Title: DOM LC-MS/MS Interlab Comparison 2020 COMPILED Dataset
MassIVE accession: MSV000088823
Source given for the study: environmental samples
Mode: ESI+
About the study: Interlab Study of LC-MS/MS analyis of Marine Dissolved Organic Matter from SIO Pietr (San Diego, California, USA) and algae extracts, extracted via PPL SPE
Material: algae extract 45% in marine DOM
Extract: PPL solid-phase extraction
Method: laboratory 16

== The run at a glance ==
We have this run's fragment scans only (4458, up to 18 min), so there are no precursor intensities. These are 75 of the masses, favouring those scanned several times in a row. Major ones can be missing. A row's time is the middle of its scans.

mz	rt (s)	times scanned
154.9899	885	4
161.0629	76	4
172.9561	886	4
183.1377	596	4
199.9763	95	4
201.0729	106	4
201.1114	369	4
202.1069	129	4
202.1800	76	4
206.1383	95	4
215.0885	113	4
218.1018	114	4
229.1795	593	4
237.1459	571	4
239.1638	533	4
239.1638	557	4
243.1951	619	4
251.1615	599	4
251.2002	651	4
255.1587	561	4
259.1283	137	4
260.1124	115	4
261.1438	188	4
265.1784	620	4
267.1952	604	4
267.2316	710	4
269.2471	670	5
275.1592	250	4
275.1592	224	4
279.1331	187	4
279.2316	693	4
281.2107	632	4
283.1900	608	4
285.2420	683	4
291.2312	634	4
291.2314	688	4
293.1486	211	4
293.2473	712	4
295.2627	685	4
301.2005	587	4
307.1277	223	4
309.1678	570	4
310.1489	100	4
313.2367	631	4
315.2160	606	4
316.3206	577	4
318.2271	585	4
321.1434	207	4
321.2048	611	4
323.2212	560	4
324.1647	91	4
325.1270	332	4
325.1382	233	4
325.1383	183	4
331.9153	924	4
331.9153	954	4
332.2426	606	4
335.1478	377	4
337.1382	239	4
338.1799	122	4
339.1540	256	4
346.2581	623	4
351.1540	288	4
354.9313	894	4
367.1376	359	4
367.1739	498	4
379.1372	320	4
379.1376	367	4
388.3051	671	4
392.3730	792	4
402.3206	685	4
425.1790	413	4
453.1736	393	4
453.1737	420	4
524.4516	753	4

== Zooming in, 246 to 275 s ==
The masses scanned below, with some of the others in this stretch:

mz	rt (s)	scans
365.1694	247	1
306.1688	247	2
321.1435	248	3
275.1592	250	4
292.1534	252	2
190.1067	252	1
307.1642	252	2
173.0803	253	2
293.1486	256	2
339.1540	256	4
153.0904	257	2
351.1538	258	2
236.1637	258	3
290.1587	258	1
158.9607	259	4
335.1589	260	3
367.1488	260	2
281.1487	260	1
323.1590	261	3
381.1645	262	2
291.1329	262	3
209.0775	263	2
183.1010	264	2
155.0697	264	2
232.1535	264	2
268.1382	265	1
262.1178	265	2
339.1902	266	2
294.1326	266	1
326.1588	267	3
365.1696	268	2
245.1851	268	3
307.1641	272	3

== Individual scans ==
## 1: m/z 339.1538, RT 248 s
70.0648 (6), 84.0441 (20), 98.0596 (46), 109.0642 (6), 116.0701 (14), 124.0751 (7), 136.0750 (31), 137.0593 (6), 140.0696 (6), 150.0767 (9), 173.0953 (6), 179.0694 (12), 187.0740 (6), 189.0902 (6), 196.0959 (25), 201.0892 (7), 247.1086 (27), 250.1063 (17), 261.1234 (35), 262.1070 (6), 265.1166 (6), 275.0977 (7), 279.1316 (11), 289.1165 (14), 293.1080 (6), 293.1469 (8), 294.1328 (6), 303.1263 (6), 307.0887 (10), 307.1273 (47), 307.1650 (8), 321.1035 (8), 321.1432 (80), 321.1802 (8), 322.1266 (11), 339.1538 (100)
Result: C16H23N2O6+; most likely C16H22N2O6 as [M+H]+. No structure assigned. Likely class: Carboxylic acids and derivatives.
Annotated peaks:
m/z 70.0648 C4H8N+
m/z 84.0441 C4H6NO+
m/z 98.0596 C5H8NO+
m/z 109.0642 C7H9O+
m/z 116.0701 C5H10NO2+
m/z 124.0751 C7H10NO+
m/z 136.0750 C8H10NO+
m/z 137.0593 C8H9O2+
m/z 140.0696 C7H10NO2+
m/z 173.0953 C12H13O+
m/z 179.0694 C10H11O3+
m/z 187.0740 C12H11O2+
m/z 189.0902 C12H13O2+
m/z 196.0959 C10H14NO3+
m/z 250.1063 C13H16NO4+
m/z 261.1234 C14H17N2O3+
m/z 262.1070 C14H16NO4+
m/z 265.1166 C13H17N2O4+
m/z 289.1165 C15H17N2O4+
m/z 294.1328 C15H20NO5+
m/z 307.1273 C15H19N2O5+
m/z 321.1432 C16H21N2O5+
m/z 322.1266 C16H20NO6+
m/z 339.1538 C16H23N2O6+ (precursor)

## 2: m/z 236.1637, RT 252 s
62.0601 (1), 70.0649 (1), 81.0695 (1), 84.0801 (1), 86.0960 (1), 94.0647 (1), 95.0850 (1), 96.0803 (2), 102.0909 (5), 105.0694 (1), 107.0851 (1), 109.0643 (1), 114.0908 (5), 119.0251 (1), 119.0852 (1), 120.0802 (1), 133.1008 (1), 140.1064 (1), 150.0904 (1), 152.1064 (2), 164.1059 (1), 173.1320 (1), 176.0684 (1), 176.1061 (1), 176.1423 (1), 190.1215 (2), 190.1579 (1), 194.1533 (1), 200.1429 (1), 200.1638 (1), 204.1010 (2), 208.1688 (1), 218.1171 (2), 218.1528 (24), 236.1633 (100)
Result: The ion is C14H22NO2+.
Annotated peaks:
m/z 95.0850 C7H11+
m/z 96.0803 C6H10N+
m/z 102.0909 C5H12NO+
m/z 105.0694 C8H9+
m/z 114.0908 C6H12NO+
m/z 140.1064 C8H14NO+
m/z 152.1064 C9H14NO+
m/z 176.1061 C11H14NO+
m/z 190.1215 C12H16NO+
m/z 190.1579 C13H20N+
m/z 194.1533 C12H20NO+
m/z 208.1688 C13H22NO+
m/z 218.1528 C14H20NO+
m/z 236.1633 C14H22NO2+ (precursor)

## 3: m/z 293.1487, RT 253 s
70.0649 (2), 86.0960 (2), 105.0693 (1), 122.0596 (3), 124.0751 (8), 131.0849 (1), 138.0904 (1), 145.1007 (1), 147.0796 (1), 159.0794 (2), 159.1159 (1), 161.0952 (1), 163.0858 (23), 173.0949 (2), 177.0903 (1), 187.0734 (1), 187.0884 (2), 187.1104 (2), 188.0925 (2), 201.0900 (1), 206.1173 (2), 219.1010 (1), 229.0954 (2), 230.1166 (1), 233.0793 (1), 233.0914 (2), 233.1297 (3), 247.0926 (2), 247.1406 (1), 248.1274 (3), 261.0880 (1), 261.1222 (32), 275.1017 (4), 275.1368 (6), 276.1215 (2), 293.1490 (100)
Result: The ion is C15H21N2O4+.
Annotated peaks:
m/z 70.0649 C4H8N+
m/z 86.0960 C5H12N+
m/z 122.0596 C7H8NO+
m/z 124.0751 C7H10NO+
m/z 138.0904 C8H12NO+
m/z 159.0794 C11H11O+
m/z 161.0952 C11H13O+
m/z 163.0858 C9H11N2O+
m/z 173.0949 C12H13O+
m/z 187.1104 C13H15O+
m/z 201.0900 C13H13O2+
m/z 206.1173 C12H16NO2+
m/z 233.0793 C13H13O4+
m/z 233.0914 C12H13N2O3+
m/z 248.1274 C14H18NO3+
m/z 261.1222 C14H17N2O3+
m/z 276.1215 C15H18NO4+
m/z 293.1490 C15H21N2O4+ (precursor)

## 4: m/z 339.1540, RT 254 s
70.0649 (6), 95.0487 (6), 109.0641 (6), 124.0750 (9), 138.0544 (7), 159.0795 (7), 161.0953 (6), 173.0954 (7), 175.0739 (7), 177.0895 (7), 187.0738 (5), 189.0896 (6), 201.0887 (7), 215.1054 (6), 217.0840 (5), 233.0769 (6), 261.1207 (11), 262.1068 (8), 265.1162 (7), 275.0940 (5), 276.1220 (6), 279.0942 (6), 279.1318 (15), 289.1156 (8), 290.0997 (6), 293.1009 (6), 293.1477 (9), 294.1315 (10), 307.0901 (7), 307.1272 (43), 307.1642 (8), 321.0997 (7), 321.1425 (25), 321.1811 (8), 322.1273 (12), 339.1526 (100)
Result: The ion is C16H23N2O6+.
Annotated peaks:
m/z 70.0649 C4H8N+
m/z 95.0487 C6H7O+
m/z 109.0641 C7H9O+
m/z 124.0750 C7H10NO+
m/z 138.0544 C7H8NO2+
m/z 159.0795 C11H11O+
m/z 161.0953 C11H13O+
m/z 173.0954 C12H13O+
m/z 189.0896 C12H13O2+
m/z 215.1054 C14H15O2+
m/z 233.0769 C8H13N2O6+
m/z 262.1068 C14H16NO4+
m/z 276.1220 C15H18NO4+
m/z 293.1009 C15H17O6+
m/z 293.1477 C15H21N2O4+
m/z 307.1272 C15H19N2O5+
m/z 321.1425 C16H21N2O5+
m/z 322.1273 C16H20NO6+
m/z 339.1526 C16H23N2O6+ (precursor)

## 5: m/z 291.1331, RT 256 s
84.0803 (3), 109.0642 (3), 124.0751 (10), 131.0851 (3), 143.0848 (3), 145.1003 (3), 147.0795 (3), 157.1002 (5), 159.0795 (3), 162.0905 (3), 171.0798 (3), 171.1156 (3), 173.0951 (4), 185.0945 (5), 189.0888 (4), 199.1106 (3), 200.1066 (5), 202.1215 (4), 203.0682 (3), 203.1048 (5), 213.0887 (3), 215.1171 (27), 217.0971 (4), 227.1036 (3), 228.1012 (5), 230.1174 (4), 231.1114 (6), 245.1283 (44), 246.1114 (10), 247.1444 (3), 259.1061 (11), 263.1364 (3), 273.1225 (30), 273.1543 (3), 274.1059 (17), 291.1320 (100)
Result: The ion is C15H19N2O4+.
Annotated peaks:
m/z 84.0803 C5H10N+
m/z 109.0642 C7H9O+
m/z 124.0751 C7H10NO+
m/z 131.0851 C10H11+
m/z 143.0848 C11H11+
m/z 145.1003 C11H13+
m/z 147.0795 C10H11O+
m/z 157.1002 C12H13+
m/z 159.0795 C11H11O+
m/z 162.0905 C10H12NO+
m/z 171.0798 C12H11O+
m/z 171.1156 C13H15+
m/z 173.0951 C12H13O+
m/z 199.1106 C14H15O+
m/z 200.1066 C13H14NO+
m/z 202.1215 C13H16NO+
m/z 215.1171 C13H15N2O+
m/z 217.0971 C12H13N2O2+
m/z 228.1012 C14H14NO2+
m/z 230.1174 C14H16NO2+
m/z 231.1114 C13H15N2O2+
m/z 245.1283 C14H17N2O2+
m/z 246.1114 C14H16NO3+
m/z 247.1444 C14H19N2O2+
m/z 259.1061 C14H15N2O3+
m/z 273.1225 C15H17N2O3+
m/z 274.1059 C15H16NO4+
m/z 291.1320 C15H19N2O4+ (precursor)

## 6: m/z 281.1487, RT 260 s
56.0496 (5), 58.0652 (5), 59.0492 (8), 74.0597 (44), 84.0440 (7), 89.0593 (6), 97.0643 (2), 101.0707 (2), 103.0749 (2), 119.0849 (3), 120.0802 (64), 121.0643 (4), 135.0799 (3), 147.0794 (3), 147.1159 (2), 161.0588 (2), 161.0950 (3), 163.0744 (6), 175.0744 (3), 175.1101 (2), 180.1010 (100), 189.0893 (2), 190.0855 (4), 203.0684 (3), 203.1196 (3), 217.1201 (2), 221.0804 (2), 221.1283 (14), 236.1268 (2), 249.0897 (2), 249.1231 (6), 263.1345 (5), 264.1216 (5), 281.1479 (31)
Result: C14H21N2O4+; most likely C14H20N2O4 as [M+H]+. No structure assigned. Likely class: Carboxylic acids and derivatives.
Annotated peaks:
m/z 56.0496 C3H6N+
m/z 58.0652 C3H8N+
m/z 59.0492 C3H7O+
m/z 74.0597 C3H8NO+
m/z 84.0440 C4H6NO+
m/z 120.0802 C8H10N+
m/z 121.0643 C8H9O+
m/z 163.0744 C10H11O2+
m/z 180.1010 C10H14NO2+
m/z 190.0855 C11H12NO2+
m/z 221.1283 C12H17N2O2+
m/z 249.1231 C13H17N2O3+
m/z 264.1216 C14H18NO4+
m/z 281.1479 C14H21N2O4+ (precursor)
Candidates for C14H20N2O4 [M+H]+, with the chance of each:
COC(=O)C(Cc1ccccc1)NC(=O)C(N)C(C)O (in silico): 17%
not listed: 83%

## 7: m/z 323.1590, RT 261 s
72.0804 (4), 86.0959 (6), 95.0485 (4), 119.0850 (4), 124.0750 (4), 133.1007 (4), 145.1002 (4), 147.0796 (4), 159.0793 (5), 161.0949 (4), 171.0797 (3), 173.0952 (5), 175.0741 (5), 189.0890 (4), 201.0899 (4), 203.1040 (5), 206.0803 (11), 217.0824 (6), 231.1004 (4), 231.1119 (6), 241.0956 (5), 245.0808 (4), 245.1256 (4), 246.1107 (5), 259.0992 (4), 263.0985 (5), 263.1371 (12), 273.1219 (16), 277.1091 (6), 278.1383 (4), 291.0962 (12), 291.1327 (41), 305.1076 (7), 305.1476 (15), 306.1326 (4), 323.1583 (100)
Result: The ion is C16H23N2O5+.
Annotated peaks:
m/z 72.0804 C4H10N+
m/z 86.0959 C5H12N+
m/z 95.0485 C6H7O+
m/z 119.0850 C9H11+
m/z 124.0750 C7H10NO+
m/z 133.1007 C10H13+
m/z 145.1002 C11H13+
m/z 147.0796 C10H11O+
m/z 159.0793 C11H11O+
m/z 161.0949 C11H13O+
m/z 171.0797 C12H11O+
m/z 173.0952 C12H13O+
m/z 175.0741 C11H11O2+
m/z 201.0899 C13H13O2+
m/z 206.0803 C11H12NO3+
m/z 231.1004 C14H15O3+
m/z 231.1119 C13H15N2O2+
m/z 241.0956 C14H13N2O2+
m/z 245.0808 C14H13O4+
m/z 273.1219 C15H17N2O3+
m/z 278.1383 C15H20NO4+
m/z 291.1327 C15H19N2O4+
m/z 306.1326 C16H20NO5+
m/z 323.1583 C16H23N2O5+ (precursor)

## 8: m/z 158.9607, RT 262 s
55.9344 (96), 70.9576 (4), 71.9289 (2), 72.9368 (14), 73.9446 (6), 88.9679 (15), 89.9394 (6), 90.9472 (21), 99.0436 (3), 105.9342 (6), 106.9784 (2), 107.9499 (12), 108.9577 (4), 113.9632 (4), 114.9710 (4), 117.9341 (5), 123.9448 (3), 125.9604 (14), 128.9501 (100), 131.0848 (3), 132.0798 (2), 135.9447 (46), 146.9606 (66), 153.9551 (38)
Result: Likely inorganic or metal-containing ion.

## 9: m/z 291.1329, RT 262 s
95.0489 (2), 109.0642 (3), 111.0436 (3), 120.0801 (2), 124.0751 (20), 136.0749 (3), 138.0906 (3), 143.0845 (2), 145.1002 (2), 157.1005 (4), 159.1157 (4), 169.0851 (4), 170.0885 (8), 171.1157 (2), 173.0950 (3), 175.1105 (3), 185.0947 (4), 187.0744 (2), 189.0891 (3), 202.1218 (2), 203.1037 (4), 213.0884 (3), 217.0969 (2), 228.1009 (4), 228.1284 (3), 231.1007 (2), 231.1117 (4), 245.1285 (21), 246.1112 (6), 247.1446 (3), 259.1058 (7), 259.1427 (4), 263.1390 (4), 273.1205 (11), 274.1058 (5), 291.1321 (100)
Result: The ion is C15H19N2O4+.
Annotated peaks:
m/z 95.0489 C6H7O+
m/z 109.0642 C7H9O+
m/z 111.0436 C6H7O2+
m/z 120.0801 C8H10N+
m/z 124.0751 C7H10NO+
m/z 136.0749 C8H10NO+
m/z 138.0906 C8H12NO+
m/z 143.0845 C11H11+
m/z 145.1002 C11H13+
m/z 157.1005 C12H13+
m/z 159.1157 C12H15+
m/z 169.0851 C9H13O3+
m/z 171.1157 C13H15+
m/z 173.0950 C12H13O+
m/z 175.1105 C12H15O+
m/z 185.0947 C13H13O+
m/z 187.0744 C12H11O2+
m/z 202.1218 C13H16NO+
m/z 217.0969 C12H13N2O2+
m/z 228.1009 C14H14NO2+
m/z 231.1007 C14H15O3+
m/z 231.1117 C13H15N2O2+
m/z 245.1285 C14H17N2O2+
m/z 246.1112 C14H16NO3+
m/z 263.1390 C14H19N2O3+
m/z 274.1058 C15H16NO4+
m/z 291.1321 C15H19N2O4+ (precursor)

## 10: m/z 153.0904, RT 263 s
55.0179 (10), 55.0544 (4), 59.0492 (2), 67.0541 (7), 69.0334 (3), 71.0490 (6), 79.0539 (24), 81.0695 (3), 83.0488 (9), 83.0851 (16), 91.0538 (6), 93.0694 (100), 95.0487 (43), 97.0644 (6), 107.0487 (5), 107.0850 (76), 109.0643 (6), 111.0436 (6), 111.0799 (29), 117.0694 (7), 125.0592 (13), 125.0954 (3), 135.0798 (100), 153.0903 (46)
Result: The ion is C9H13O2+. May be an in-source fragment.
Annotated peaks:
m/z 55.0179 C3H3O+
m/z 55.0544 C4H7+
m/z 67.0541 C5H7+
m/z 71.0490 C4H7O+
m/z 79.0539 C6H7+
m/z 83.0488 C5H7O+
m/z 83.0851 C6H11+
m/z 91.0538 C7H7+
m/z 93.0694 C7H9+
m/z 95.0487 C6H7O+
m/z 97.0644 C6H9O+
m/z 107.0487 C7H7O+
m/z 107.0850 C8H11+
m/z 109.0643 C7H9O+
m/z 111.0436 C6H7O2+
m/z 111.0799 C7H11O+
m/z 117.0694 C9H9+
m/z 125.0592 C7H9O2+
m/z 135.0798 C9H11O+
m/z 153.0903 C9H13O2+ (precursor)

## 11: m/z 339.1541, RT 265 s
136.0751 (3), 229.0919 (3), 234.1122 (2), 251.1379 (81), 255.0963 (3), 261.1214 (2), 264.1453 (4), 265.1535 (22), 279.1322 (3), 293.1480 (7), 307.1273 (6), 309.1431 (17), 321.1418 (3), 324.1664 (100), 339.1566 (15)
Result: The ion is C16H23N2O6+. A better scan would help confirm this.
Annotated peaks:
m/z 251.1379 C13H19N2O3+
m/z 265.1535 C14H21N2O3+
m/z 293.1480 C15H21N2O4+
m/z 307.1273 C15H19N2O5+
m/z 309.1431 C15H21N2O5+
m/z 339.1566 C16H23N2O6+ (precursor)

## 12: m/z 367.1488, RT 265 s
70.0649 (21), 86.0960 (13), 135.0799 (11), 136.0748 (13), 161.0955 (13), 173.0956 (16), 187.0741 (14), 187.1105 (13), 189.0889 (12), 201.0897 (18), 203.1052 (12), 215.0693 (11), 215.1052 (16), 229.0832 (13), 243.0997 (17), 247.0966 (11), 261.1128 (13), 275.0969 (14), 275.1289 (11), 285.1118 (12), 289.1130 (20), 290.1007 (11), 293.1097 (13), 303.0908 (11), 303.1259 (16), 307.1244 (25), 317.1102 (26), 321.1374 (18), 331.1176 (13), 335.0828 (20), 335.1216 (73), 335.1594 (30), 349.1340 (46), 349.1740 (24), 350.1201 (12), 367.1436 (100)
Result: Best ion formula, uncertain: C17H23N2O7+. A better scan would help confirm this.

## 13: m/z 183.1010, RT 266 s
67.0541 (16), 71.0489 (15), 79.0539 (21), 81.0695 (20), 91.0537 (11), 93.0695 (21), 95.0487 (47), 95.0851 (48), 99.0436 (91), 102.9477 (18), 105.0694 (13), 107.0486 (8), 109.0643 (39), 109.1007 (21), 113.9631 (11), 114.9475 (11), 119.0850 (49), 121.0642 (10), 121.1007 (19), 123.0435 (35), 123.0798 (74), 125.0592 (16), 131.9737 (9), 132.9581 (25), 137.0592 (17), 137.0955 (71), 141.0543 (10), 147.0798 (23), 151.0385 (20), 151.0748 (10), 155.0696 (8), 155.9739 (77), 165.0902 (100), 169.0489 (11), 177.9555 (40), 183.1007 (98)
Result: The ion is C10H15O3+. A better scan would help confirm this.
Annotated peaks:
m/z 67.0541 C5H7+
m/z 71.0489 C4H7O+
m/z 79.0539 C6H7+
m/z 81.0695 C6H9+
m/z 91.0537 C7H7+
m/z 93.0695 C7H9+
m/z 95.0487 C6H7O+
m/z 95.0851 C7H11+
m/z 99.0436 C5H7O2+
m/z 105.0694 C8H9+
m/z 107.0486 C7H7O+
m/z 109.0643 C7H9O+
m/z 109.1007 C8H13+
m/z 119.0850 C9H11+
m/z 121.0642 C8H9O+
m/z 121.1007 C9H13+
m/z 123.0435 C7H7O2+
m/z 123.0798 C8H11O+
m/z 125.0592 C7H9O2+
m/z 137.0592 C8H9O2+
m/z 137.0955 C9H13O+
m/z 141.0543 C7H9O3+
m/z 147.0798 C10H11O+
m/z 151.0748 C9H11O2+
m/z 155.0696 C8H11O3+
m/z 165.0902 C10H13O2+
m/z 183.1007 C10H15O3+ (precursor)

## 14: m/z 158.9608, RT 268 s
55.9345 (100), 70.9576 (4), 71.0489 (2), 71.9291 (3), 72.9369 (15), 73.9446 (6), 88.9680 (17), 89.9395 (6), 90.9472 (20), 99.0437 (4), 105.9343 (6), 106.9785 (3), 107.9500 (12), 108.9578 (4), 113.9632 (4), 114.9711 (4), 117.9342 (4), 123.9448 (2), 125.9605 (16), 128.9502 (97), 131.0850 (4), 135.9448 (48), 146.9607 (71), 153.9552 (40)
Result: Likely inorganic or metal-containing ion.

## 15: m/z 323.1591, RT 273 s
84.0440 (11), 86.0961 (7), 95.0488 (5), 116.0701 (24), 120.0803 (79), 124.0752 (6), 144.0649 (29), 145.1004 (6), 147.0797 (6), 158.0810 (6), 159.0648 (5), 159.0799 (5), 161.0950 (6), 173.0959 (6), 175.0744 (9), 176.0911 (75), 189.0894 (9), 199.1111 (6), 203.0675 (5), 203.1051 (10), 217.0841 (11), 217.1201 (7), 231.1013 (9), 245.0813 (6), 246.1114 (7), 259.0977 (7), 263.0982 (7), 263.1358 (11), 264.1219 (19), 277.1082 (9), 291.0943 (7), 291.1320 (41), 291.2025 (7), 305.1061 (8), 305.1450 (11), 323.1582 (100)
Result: Tentatively COC(=O)CCC(NC(=O)C(N)Cc1ccccc1)C(=O)OC or a related isomer (C16H22N2O5, [M+H]+). Likely class: Carboxylic acids and derivatives.
Annotated peaks:
m/z 84.0440 C4H6NO+
m/z 86.0961 C5H12N+
m/z 95.0488 C6H7O+
m/z 116.0701 C5H10NO2+
m/z 120.0803 C8H10N+
m/z 124.0752 C7H10NO+
m/z 144.0649 C6H10NO3+
m/z 145.1004 C11H13+
m/z 147.0797 C10H11O+
m/z 158.0810 C7H12NO3+
m/z 159.0648 C7H11O4+
m/z 159.0799 C11H11O+
m/z 161.0950 C11H13O+
m/z 173.0959 C12H13O+
m/z 175.0744 C11H11O2+
m/z 176.0911 C7H14NO4+
m/z 199.1111 C14H15O+
m/z 203.1051 C13H15O2+
m/z 231.1013 C14H15O3+
m/z 246.1114 C14H16NO3+
m/z 264.1219 C14H18NO4+
m/z 323.1582 C16H23N2O5+ (precursor)

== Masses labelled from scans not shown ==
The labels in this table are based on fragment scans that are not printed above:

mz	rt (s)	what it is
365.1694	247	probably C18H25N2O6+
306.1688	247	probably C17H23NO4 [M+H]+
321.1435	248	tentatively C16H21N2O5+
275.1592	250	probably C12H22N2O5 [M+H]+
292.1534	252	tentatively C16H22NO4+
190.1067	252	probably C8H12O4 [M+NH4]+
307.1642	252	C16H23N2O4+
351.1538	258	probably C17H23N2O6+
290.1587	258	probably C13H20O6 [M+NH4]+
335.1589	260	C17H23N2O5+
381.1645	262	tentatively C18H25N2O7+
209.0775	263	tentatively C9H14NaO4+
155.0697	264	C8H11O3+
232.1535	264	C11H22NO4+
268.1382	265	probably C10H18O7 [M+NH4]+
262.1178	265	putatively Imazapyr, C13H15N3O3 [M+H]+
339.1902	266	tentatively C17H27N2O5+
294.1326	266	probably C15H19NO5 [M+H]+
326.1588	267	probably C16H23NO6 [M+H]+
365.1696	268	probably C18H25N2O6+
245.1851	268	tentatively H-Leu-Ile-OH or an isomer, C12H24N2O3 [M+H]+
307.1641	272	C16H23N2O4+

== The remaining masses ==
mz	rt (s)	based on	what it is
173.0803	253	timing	probably [M+H]+ of the molecule that gives 190.1067 (C8H12O4)
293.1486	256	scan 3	C15H21N2O4+
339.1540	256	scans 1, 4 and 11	probably C16H22N2O6 [M+H]+
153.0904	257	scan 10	C9H13O2+
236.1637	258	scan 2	C14H22NO2+
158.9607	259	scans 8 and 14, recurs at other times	probably an inorganic or metal-containing ion (perhaps background, or a peak's tail)
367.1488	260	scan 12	tentatively C17H23N2O7+
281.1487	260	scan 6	probably C14H20N2O4 [M+H]+
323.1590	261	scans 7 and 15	tentatively COC(=O)CCC(NC(=O)C(N)Cc1ccccc1)C(=O)OC or an isomer, C16H22N2O5 [M+H]+
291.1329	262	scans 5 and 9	C15H19N2O4+
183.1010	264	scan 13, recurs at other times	probably C10H15O3+ (perhaps background, or a peak's tail)

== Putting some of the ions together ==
- At 252 s, 2 masses probably come from one molecule, C8H12O4: 190.1067 [M+NH4]+ and 173.0803 [M+H]+.